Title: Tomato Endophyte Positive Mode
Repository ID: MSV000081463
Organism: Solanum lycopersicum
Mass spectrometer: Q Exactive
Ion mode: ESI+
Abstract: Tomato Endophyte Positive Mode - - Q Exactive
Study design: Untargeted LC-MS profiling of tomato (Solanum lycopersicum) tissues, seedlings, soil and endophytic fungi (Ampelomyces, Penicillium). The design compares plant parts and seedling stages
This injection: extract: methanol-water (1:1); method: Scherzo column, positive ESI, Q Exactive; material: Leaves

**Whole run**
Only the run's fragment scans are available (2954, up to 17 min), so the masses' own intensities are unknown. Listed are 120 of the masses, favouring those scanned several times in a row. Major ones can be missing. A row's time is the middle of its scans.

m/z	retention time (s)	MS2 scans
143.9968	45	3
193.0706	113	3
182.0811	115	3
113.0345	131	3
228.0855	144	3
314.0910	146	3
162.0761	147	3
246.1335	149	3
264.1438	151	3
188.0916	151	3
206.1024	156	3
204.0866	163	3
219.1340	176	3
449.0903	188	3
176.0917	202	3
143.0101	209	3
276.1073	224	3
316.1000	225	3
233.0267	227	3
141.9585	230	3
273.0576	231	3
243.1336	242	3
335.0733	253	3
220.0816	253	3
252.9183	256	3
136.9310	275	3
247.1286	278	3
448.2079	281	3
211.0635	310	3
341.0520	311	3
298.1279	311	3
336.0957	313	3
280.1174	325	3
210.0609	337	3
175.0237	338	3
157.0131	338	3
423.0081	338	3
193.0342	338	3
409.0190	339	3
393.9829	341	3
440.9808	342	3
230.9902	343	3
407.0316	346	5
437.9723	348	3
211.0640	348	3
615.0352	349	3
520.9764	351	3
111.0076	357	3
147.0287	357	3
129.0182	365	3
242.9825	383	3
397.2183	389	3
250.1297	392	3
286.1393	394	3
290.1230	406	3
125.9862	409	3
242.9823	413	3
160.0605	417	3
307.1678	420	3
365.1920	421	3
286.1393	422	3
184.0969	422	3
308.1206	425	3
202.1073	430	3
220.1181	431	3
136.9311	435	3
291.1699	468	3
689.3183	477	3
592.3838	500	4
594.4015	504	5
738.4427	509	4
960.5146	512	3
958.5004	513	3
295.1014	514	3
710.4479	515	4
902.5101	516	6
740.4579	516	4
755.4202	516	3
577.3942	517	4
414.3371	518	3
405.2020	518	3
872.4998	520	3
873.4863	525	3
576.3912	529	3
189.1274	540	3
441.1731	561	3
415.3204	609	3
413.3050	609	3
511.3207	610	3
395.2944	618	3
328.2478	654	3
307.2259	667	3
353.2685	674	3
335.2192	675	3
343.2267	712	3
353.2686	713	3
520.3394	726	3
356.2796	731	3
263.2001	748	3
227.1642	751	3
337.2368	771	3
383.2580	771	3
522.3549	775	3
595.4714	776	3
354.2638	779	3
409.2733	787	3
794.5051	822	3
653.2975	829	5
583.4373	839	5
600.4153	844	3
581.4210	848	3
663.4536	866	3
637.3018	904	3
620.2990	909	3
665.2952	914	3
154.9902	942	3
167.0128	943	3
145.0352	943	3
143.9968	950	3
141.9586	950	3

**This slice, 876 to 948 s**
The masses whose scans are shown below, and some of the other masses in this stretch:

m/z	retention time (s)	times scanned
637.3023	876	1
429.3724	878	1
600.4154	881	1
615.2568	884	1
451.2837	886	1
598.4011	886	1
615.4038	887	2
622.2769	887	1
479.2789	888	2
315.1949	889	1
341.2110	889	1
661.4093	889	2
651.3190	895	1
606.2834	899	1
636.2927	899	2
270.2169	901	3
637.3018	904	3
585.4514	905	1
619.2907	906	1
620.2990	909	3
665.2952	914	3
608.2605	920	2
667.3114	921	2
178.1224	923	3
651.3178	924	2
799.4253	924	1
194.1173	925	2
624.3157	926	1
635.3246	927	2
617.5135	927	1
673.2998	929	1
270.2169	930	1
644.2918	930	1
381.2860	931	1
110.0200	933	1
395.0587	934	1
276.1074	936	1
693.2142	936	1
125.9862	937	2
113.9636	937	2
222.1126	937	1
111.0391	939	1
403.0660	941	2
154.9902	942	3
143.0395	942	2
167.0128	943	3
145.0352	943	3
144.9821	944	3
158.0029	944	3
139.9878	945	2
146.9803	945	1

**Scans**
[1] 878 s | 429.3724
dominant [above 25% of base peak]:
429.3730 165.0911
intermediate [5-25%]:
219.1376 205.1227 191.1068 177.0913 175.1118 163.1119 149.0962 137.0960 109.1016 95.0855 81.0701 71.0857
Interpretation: Ion formula C29H49O2+; adduct and structure open. Confidence 0.98. Class: Prenol lipids.
Assigned peaks:
m/z 71.0857 C5H11+
m/z 81.0701 C6H9+
m/z 95.0855 C7H11+
m/z 109.1016 C8H13+
m/z 137.0960 C9H13O+
m/z 149.0962 C10H13O+
m/z 163.1119 C11H15O+
m/z 165.0911 C10H13O2+
m/z 175.1118 C12H15O+
m/z 177.0913 C11H13O2+
m/z 191.1068 C12H15O2+
m/z 205.1227 C13H17O2+
m/z 219.1376 C14H19O2+
m/z 429.3730 precursor

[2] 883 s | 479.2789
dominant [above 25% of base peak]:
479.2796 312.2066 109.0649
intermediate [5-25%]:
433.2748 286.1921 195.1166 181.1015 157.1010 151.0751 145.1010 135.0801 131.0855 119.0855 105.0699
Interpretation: Ion formula C30H39O5+; adduct and structure open. Confidence 0.98.
Assigned peaks:
m/z 105.0699 C8H9+
m/z 109.0649 C7H9O+
m/z 119.0855 C9H11+
m/z 131.0855 C10H11+
m/z 135.0801 C9H11O+
m/z 145.1010 C11H13+
m/z 151.0751 C9H11O2+
m/z 157.1010 C12H13+
m/z 181.1015 C14H13+
m/z 195.1166 C15H15+
m/z 286.1921 C19H26O2+•
m/z 433.2748 C29H37O3+ (CH2O2 lost)
m/z 479.2796 precursor

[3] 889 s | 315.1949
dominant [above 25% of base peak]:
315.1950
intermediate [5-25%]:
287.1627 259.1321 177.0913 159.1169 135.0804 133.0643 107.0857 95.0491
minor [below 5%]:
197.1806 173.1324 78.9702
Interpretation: [M+H]+ of C20H26O3, probably 4-Oxoretinoic acid, CC(C=CC1=C(C)C(=O)CCC1(C)C)=CC=CC(C)=CC(=O)O. Confidence 0.75. Class: Prenol lipids.
Possible structures for C20H26O3 [M+H]+ (probability):
4-Oxoretinoic acid, CC(C=CC1=C(C)C(=O)CCC1(C)C)=CC=CC(C)=CC(=O)O: 75%
something else: 25%
Assigned peaks:
m/z 95.0491 C6H7O+
m/z 107.0857 C8H11+
m/z 133.0643 C9H9O+ (C11H18O2 lost)
m/z 135.0804 C9H11O+ (C11H16O2 lost)
m/z 159.1169 C12H15+ (C8H12O3 lost)
m/z 173.1324 C13H17+ (C7H10O3 lost)
m/z 177.0913 C11H13O2+ (*C=CC(C)=CC=CC(C)=CC(=O)O)
m/z 259.1321 C16H19O3+ (C4H8 lost)
m/z 315.1950 precursor

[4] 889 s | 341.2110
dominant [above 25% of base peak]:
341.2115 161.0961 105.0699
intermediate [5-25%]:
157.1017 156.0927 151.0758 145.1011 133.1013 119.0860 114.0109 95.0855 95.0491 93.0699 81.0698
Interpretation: Ion formula C22H29O3+; adduct and structure open. Confidence 1.00.
Assigned peaks:
m/z 81.0698 C6H9+
m/z 93.0699 C7H9+
m/z 95.0491 C6H7O+
m/z 95.0855 C7H11+
m/z 105.0699 C8H9+
m/z 119.0860 C9H11+
m/z 133.1013 C10H13+
m/z 145.1011 C11H13+ (C11H16O3 lost)
m/z 151.0758 C9H11O2+ (C13H18O lost)
m/z 156.0927 C12H12+•
m/z 157.1017 C12H13+ (C10H16O3 lost)
m/z 161.0961 C11H13O+ (C11H16O2 lost)
m/z 341.2115 precursor

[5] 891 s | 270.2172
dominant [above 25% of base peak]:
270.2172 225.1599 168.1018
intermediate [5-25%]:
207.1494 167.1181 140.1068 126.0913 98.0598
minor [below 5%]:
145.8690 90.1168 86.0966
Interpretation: Likely formula C14H27N3O2 ([M+H]+, ion C14H28N3O2+). Confidence 0.90.
Assigned peaks:
m/z 98.0598 C5H8NO+ (C9H20N2O lost)
m/z 126.0913 C7H12NO+ (C7H16N2O lost)
m/z 140.1068 C8H14NO+ (C6H14N2O lost)
m/z 167.1181 C9H15N2O+ (C5H13NO lost)
m/z 168.1018 C9H14NO2+ (C5H14N2 lost)
m/z 207.1494 C12H19N2O+
m/z 225.1599 C12H21N2O2+ (C2H7N lost)
m/z 270.2172 precursor

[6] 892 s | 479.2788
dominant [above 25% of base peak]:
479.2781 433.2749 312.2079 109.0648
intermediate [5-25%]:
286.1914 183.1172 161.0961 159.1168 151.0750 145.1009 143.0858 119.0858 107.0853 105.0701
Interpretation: Ion formula C30H39O5+; adduct and structure open. Confidence 0.98.
Assigned peaks:
m/z 105.0701 C8H9+
m/z 107.0853 C8H11+
m/z 109.0648 C7H9O+
m/z 119.0858 C9H11+
m/z 143.0858 C11H11+
m/z 145.1009 C11H13+
m/z 151.0750 C9H11O2+
m/z 159.1168 C12H15+
m/z 161.0961 C11H13O+
m/z 183.1172 C14H15+
m/z 312.2079 C21H28O2+•
m/z 433.2749 C29H37O3+ (CH2O2 lost)
m/z 479.2781 precursor

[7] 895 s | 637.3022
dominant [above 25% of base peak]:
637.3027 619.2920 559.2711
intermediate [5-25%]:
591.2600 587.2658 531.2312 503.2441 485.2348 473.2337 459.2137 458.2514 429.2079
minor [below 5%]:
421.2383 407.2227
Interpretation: Likely formula C37H40N4O6 ([M+H]+, ion C37H41N4O6+). Confidence 0.96. Class: Tetrapyrroles and derivatives.
Assigned peaks:
m/z 559.2711 C35H35N4O3+ (C2H6O3 lost)
m/z 587.2658 C36H35N4O4+
m/z 591.2600 C35H35N4O5+ (C2H6O lost)
m/z 619.2920 C37H39N4O5+ (H2O lost)
m/z 637.3027 precursor

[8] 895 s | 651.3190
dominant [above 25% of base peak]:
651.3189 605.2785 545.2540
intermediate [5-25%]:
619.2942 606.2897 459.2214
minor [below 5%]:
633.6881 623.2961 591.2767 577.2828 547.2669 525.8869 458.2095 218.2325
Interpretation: Likely formula C38H42N4O6 ([M+H]+, ion C38H43N4O6+). Confidence 0.92. Class: Tetrapyrroles and derivatives.
Possible structures for C38H42N4O6 [M+H]+ (probability):
COC(=O)CCC1=C(C)c2cc3[nH]c(cc4[nH]c(cc5nc(cc1n2)C(CCC(=O)OC)=C5C)c(C(C)C=O)c4C)c(C(C)C=O)c3C: 6%
COC(=O)CCc1c(C)c2cc3nc(cc4nc(cc5[nH]c(cc1[nH]2)c(CCC(=O)OC)c5C)C(CC1CO1)=C4C)C(CC(C)=O)=C3C: 3%
C=Cc1c(C)c2cc3[nH]c(cc4nc(cc5nc(cc1[nH]2)C(C)=C5CCC(=O)OC)C(CCC(=O)OC)=C4C)c(C)c3CCC(=O)OC (in silico): 3%
C=Cc1c(C)c2cc3nc(c(CC(=O)OC)c4[nH]c(cc5nc(cc1[nH]2)C(C)=C5CC)c(C)c4C(=O)OCC)C(CCC(=O)OC)=C3C (in silico): 3%
something else: 85%
Assigned peaks:
m/z 459.2214 C32H29NO2+•
m/z 545.2540 C34H33N4O3+ (C4H10O3 lost)
m/z 605.2785 C36H37N4O5+ (C2H6O lost)
m/z 619.2942 C37H39N4O5+ (CH4O lost)
m/z 651.3189 precursor

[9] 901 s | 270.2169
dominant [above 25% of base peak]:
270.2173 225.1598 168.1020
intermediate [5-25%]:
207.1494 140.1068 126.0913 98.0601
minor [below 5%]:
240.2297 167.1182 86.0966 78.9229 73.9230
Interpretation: Likely formula C14H27N3O2 ([M+H]+, ion C14H28N3O2+). Confidence 0.90.
Assigned peaks:
m/z 98.0601 C5H8NO+ (C9H20N2O lost)
m/z 126.0913 C7H12NO+ (C7H16N2O lost)
m/z 140.1068 C8H14NO+ (C6H14N2O lost)
m/z 168.1020 C9H14NO2+ (C5H14N2 lost)
m/z 207.1494 C12H19N2O+
m/z 225.1598 C12H21N2O2+ (C2H7N lost)
m/z 270.2173 precursor

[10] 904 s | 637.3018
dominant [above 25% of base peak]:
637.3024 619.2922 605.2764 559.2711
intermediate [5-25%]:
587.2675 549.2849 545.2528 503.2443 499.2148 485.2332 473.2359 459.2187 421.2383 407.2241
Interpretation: Likely formula C37H40N4O6 ([M+H]+, ion C37H41N4O6+). Confidence 0.92. Class: Tetrapyrroles and derivatives.
Assigned peaks:
m/z 407.2241 C27H27N4+
m/z 473.2359 C33H31NO2+•
m/z 499.2148 C34H29NO3+•
m/z 545.2528 C34H33N4O3+ (C3H8O3 lost)
m/z 549.2849 C34H37N4O3+ (C3H4O3 lost)
m/z 559.2711 C35H35N4O3+ (C2H6O3 lost)
m/z 587.2675 C36H35N4O4+
m/z 605.2764 C36H37N4O5+ (CH4O lost)
m/z 619.2922 C37H39N4O5+ (H2O lost)
m/z 637.3024 precursor

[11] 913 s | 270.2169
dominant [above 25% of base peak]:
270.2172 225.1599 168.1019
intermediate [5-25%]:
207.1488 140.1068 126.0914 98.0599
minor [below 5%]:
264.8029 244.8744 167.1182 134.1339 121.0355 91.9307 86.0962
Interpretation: Likely formula C14H27N3O2 ([M+H]+, ion C14H28N3O2+). Confidence 0.90.
Assigned peaks:
m/z 98.0599 C5H8NO+ (C9H20N2O lost)
m/z 126.0914 C7H12NO+ (C7H16N2O lost)
m/z 140.1068 C8H14NO+ (C6H14N2O lost)
m/z 167.1182 C9H15N2O+ (C5H13NO lost)
m/z 168.1019 C9H14NO2+ (C5H14N2 lost)
m/z 207.1488 C12H19N2O+
m/z 225.1599 C12H21N2O2+ (C2H7N lost)
m/z 270.2172 precursor

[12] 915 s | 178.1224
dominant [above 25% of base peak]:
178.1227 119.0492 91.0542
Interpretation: Ion formula C11H16NO+; adduct and structure open. Confidence 1.00.
Possible structures for C11H16NO [M]+ (probability):
trimethyl(phenacyl)azanium, C[N+](C)(C)CC(=O)c1ccccc1: 28%
(2-formylphenyl)methyl-trimethylazanium, C[N+](C)(C)Cc1ccccc1C=O: 18%
[(E)-2-(4-hydroxyphenyl)ethenyl]-trimethylazanium, C[N+](C)(C)C=Cc1ccc(O)cc1: 13%
trimethyl-(4-methylbenzoyl)azanium, Cc1ccc(C(=O)[N+](C)(C)C)cc1: 5%
something else: 36%
Assigned peaks:
m/z 91.0542 C7H7+ (C4H9NO lost)
m/z 119.0492 C8H7O+ (C3H9N lost)
m/z 178.1227 precursor

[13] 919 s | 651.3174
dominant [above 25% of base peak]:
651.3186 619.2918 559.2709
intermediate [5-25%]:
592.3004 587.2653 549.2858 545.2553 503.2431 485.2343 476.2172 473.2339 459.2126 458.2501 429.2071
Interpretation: Likely formula C38H42N4O6 ([M+H]+, ion C38H43N4O6+). Confidence 0.95. Class: Tetrapyrroles and derivatives.
Assigned peaks:
m/z 459.2126 C36H27+
m/z 476.2172 C27H30N3O5+ (C11H13NO lost)
m/z 545.2553 C34H33N4O3+ (C4H10O3 lost)
m/z 549.2858 C34H37N4O3+ (C4H6O3 lost)
m/z 559.2709 C35H35N4O3+ (C3H8O3 lost)
m/z 587.2653 C36H35N4O4+
m/z 619.2918 C37H39N4O5+ (CH4O lost)
m/z 651.3186 precursor

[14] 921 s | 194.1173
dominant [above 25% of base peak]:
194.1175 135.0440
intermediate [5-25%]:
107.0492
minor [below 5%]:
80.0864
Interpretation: Ion formula C11H16NO2+; adduct and structure open. Confidence 0.98.
Assigned peaks:
m/z 107.0492 C7H7O+ (C4H9NO lost)
m/z 135.0440 C8H7O2+ (C3H9N lost)
m/z 194.1175 precursor

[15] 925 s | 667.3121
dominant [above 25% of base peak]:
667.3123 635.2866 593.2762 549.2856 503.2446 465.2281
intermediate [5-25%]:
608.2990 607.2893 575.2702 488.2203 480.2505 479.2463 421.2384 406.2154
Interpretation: Likely formula C38H42N4O7 ([M+H]+, ion C38H43N4O7+). Confidence 0.94. Class: Tetrapyrroles and derivatives.
Possible structures for C38H42N4O7 [M+H]+ (probability):
COC(=O)CCC1=C(C)c2cc3[nH]c(cc4nc(cc5[nH]c(cc1n2)c(C)c5CCC(=O)OC)C(CCC(=O)OC)=C4C)c(C)c3C(C)=O: 27%
C=Cc1c2[nH]c(c1C)C=C1N=C(C(=C(O)C(=O)OC)C3=NC(=CC4=NC(=C2)C(C)=C4CC)C(C)=C3C(=O)OC)C(CCC(=O)OCC)C1C: 13%
CCC1=C(C)C2=NC1=CC1=C(C)C3=C(O)C(C)(C(=O)OC)C(=C4NC(=CC5=NC(=C2)C(CC(=O)OC)=C5C)C(C)C4CCC(=O)OC)C3=N1: 7%
C=Cc1c(C)c2cc3nc(c4c5nc(cc6[nH]c(cc1[nH]2)c(C)c6CC)C(C)=C5C(=O)OC4(O)C(=O)OCC)C(CCC(=O)OCC)C3C: 4%
COC(=O)CCC1=C(C)C2=NC1=Cc1[nH]c(c(=C(C)O)c1C)=CC1=NC(=CC3=NC(=C2)C(C)=C3CCC(=O)OC)C(CCC(=O)OC)=C1C: 4%
something else: 45%
Assigned peaks:
m/z 593.2762 C35H37N4O5+ (C3H6O2 lost)
m/z 607.2893 C36H39N4O5+ (C2H4O2 lost)
m/z 635.2866 C37H39N4O6+ (CH4O lost)
m/z 667.3123 precursor

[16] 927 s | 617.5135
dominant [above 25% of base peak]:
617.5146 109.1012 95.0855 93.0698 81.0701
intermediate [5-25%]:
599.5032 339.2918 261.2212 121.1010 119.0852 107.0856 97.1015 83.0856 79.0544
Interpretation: Ion formula probably C39H69O5+. Confidence 0.70.
Assigned peaks:
m/z 79.0544 C6H7+
m/z 81.0701 C6H9+
m/z 83.0856 C6H11+
m/z 93.0698 C7H9+
m/z 95.0855 C7H11+
m/z 97.1015 C7H13+
m/z 107.0856 C8H11+
m/z 109.1012 C8H13+
m/z 119.0852 C9H11+
m/z 121.1010 C9H13+
m/z 261.2212 C18H29O+
m/z 599.5032 C39H67O4+ (H2O lost)
m/z 617.5146 precursor

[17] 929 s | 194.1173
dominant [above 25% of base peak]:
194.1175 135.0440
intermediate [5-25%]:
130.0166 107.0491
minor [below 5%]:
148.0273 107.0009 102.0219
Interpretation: Ion formula C11H16NO2+; adduct and structure open. Confidence 1.00.
Assigned peaks:
m/z 107.0491 C7H7O+ (C4H9NO lost)
m/z 135.0440 C8H7O2+ (C3H9N lost)
m/z 194.1175 precursor

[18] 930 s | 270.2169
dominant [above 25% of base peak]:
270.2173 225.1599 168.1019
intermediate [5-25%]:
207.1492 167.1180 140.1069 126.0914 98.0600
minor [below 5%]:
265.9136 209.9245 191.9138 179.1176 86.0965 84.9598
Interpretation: Likely formula C14H27N3O2 ([M+H]+, ion C14H28N3O2+). Confidence 0.90.
Assigned peaks:
m/z 98.0600 C5H8NO+ (C9H20N2O lost)
m/z 126.0914 C7H12NO+ (C7H16N2O lost)
m/z 140.1069 C8H14NO+ (C6H14N2O lost)
m/z 167.1180 C9H15N2O+ (C5H13NO lost)
m/z 168.1019 C9H14NO2+ (C5H14N2 lost)
m/z 207.1492 C12H19N2O+
m/z 225.1599 C12H21N2O2+ (C2H7N lost)
m/z 270.2173 precursor

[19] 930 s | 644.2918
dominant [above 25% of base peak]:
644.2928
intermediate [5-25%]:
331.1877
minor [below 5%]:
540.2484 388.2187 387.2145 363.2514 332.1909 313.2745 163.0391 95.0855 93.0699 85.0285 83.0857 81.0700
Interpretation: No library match. No confident formula. By mass alone: 95.0855 C7H11+, 93.0699 C7H9+, 85.0285 C4H5O2+, 83.0857 C6H11+, 81.0700 C6H9+.

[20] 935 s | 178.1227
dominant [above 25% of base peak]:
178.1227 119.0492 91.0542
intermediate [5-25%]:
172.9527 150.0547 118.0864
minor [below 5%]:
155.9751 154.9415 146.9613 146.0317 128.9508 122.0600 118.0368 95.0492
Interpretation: Ion formula C11H16NO+; adduct and structure open. Confidence 1.00.
Possible structures for C11H16NO [M]+ (probability):
[(E)-2-(4-hydroxyphenyl)ethenyl]-trimethylazanium, C[N+](C)(C)C=Cc1ccc(O)cc1: 12%
trimethyl(phenacyl)azanium, C[N+](C)(C)CC(=O)c1ccccc1: 10%
trimethyl-(4-methylbenzoyl)azanium, Cc1ccc(C(=O)[N+](C)(C)C)cc1: 6%
(2-formylphenyl)methyl-trimethylazanium, C[N+](C)(C)Cc1ccccc1C=O: 5%
something else: 67%
Assigned peaks:
m/z 91.0542 C7H7+ (C4H9NO lost)
m/z 119.0492 C8H7O+ (C3H9N lost)
m/z 178.1227 precursor

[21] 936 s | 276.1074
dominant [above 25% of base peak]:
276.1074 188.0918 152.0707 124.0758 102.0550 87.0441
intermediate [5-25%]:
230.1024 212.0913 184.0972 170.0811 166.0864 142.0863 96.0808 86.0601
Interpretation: Likely formula C11H17NO7 ([M+H]+, ion C11H18NO7+). Confidence 0.93. Class: Carboxylic acids and derivatives.
Possible structures for C11H17NO7 [M+H]+ (probability):
O=C(O)CCCNC(CCCC(=O)C(=O)O)C(=O)O (in silico): 14%
something else: 86%
Assigned peaks:
m/z 86.0601 C4H8NO+ (C7H10O6 lost)
m/z 87.0441 C4H7O2+ (C7H11NO5 lost)
m/z 96.0808 C6H10N+ (C5H8O7 lost)
m/z 102.0550 C4H8NO2+ (C7H10O5 lost)
m/z 124.0758 C7H10NO+ (C4H8O6 lost)
m/z 142.0863 C7H12NO2+ (C4H6O5 lost)
m/z 152.0707 C8H10NO2+ (C3H8O5 lost)
m/z 166.0864 C9H12NO2+ (C2H6O5 lost)
m/z 170.0811 C8H12NO3+ (C3H6O4 lost)
m/z 184.0972 C9H14NO3+ (C2H4O4 lost)
m/z 188.0918 C8H14NO4+ (C3H4O3 lost)
m/z 212.0913 C10H14NO4+ (CH2O2 + H2O lost)
m/z 230.1024 C10H16NO5+ (CH2O2 lost)
m/z 276.1074 precursor

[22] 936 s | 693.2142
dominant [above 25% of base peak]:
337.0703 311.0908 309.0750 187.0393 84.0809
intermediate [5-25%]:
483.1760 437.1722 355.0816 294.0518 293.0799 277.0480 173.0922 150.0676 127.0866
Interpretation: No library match. Tentative formulas, best first: C28H41N2O16S+ 0.23. By mass alone: 173.0922 C7H13N2O3+, 127.0866 C6H11N2O+, 84.0809 C5H10N+. Possible markers: 84.0809 (lysine or pipecolate immonium).

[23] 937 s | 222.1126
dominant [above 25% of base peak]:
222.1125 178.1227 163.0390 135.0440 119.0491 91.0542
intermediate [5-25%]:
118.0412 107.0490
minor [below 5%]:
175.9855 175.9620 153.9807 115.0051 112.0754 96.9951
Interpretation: Ion formula C12H16NO3+; adduct and structure open. Confidence 1.00.
Assigned peaks:
m/z 91.0542 C7H7+ (C5H9NO3 lost)
m/z 107.0490 C7H7O+ (C5H9NO2 lost)
m/z 118.0412 C8H6O+•
m/z 119.0491 C8H7O+ (C4H9NO2 lost)
m/z 135.0440 C8H7O2+ (C4H9NO lost)
m/z 163.0390 C9H7O3+ (C3H9N lost)
m/z 178.1227 C11H16NO+ (CO2 lost)
m/z 222.1125 precursor

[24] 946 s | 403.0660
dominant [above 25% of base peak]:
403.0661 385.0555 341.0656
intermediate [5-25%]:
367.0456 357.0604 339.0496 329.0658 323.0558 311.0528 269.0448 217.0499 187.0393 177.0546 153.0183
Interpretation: Ion formula C19H15O10+; adduct and structure open. Confidence 0.98.
Assigned peaks:
m/z 153.0183 C7H5O4+
m/z 177.0546 C10H9O3+
m/z 187.0393 C11H7O3+
m/z 217.0499 C12H9O4+ (C7H6O6 lost)
m/z 269.0448 C15H9O5+ (C4H6O5 lost)
m/z 323.0558 C18H11O6+ (CH4O4 lost)
m/z 329.0658 C17H13O7+ (C2H2O3 lost)
m/z 339.0496 C18H11O7+ (CH2O2 + H2O lost)
m/z 341.0656 C18H13O7+ (CH2O3 lost)
m/z 357.0604 C18H13O8+ (CH2O2 lost)
m/z 367.0456 C19H11O8+ (2 H2O lost)
m/z 385.0555 C19H13O9+ (H2O lost)
m/z 403.0661 precursor

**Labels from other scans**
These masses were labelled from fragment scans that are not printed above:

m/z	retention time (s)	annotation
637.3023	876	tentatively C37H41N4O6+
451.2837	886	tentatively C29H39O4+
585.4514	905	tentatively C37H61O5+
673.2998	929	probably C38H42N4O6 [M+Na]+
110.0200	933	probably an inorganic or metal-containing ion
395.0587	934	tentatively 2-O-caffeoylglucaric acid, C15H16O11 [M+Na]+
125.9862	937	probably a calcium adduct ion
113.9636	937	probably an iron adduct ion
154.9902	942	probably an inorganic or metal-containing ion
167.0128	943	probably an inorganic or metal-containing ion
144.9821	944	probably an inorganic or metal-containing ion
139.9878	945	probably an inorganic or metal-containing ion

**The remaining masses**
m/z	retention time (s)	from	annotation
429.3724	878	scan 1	C29H49O2+
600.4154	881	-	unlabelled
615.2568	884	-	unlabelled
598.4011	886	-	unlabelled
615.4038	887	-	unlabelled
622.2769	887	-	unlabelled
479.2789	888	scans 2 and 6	C30H39O5+
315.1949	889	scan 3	likely 4-Oxoretinoic acid, C20H26O3 [M+H]+
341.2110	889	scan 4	C22H29O3+
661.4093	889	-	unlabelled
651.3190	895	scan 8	probably C38H42N4O6 [M+H]+
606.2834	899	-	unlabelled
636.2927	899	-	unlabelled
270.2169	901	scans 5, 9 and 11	probably C14H27N3O2 [M+H]+
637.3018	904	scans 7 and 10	probably C37H40N4O6 [M+H]+
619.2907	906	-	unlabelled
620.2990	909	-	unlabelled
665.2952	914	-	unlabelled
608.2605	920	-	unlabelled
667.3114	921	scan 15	probably C38H42N4O7 [M+H]+
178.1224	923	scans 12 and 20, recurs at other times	C11H16NO+ (perhaps background, or a peak's tail)
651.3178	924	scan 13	probably C38H42N4O6 [M+H]+
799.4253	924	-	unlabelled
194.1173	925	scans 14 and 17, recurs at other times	C11H16NO2+ (perhaps background, or a peak's tail)
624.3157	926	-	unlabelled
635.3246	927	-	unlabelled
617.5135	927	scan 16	tentatively C39H69O5+
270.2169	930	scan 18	probably C14H27N3O2 [M+H]+
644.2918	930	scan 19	unlabelled
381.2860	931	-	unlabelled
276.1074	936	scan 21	probably C11H17NO7 [M+H]+
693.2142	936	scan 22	unlabelled
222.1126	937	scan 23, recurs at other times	C12H16NO3+ (perhaps background, or a peak's tail)
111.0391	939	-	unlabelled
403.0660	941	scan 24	C19H15O10+
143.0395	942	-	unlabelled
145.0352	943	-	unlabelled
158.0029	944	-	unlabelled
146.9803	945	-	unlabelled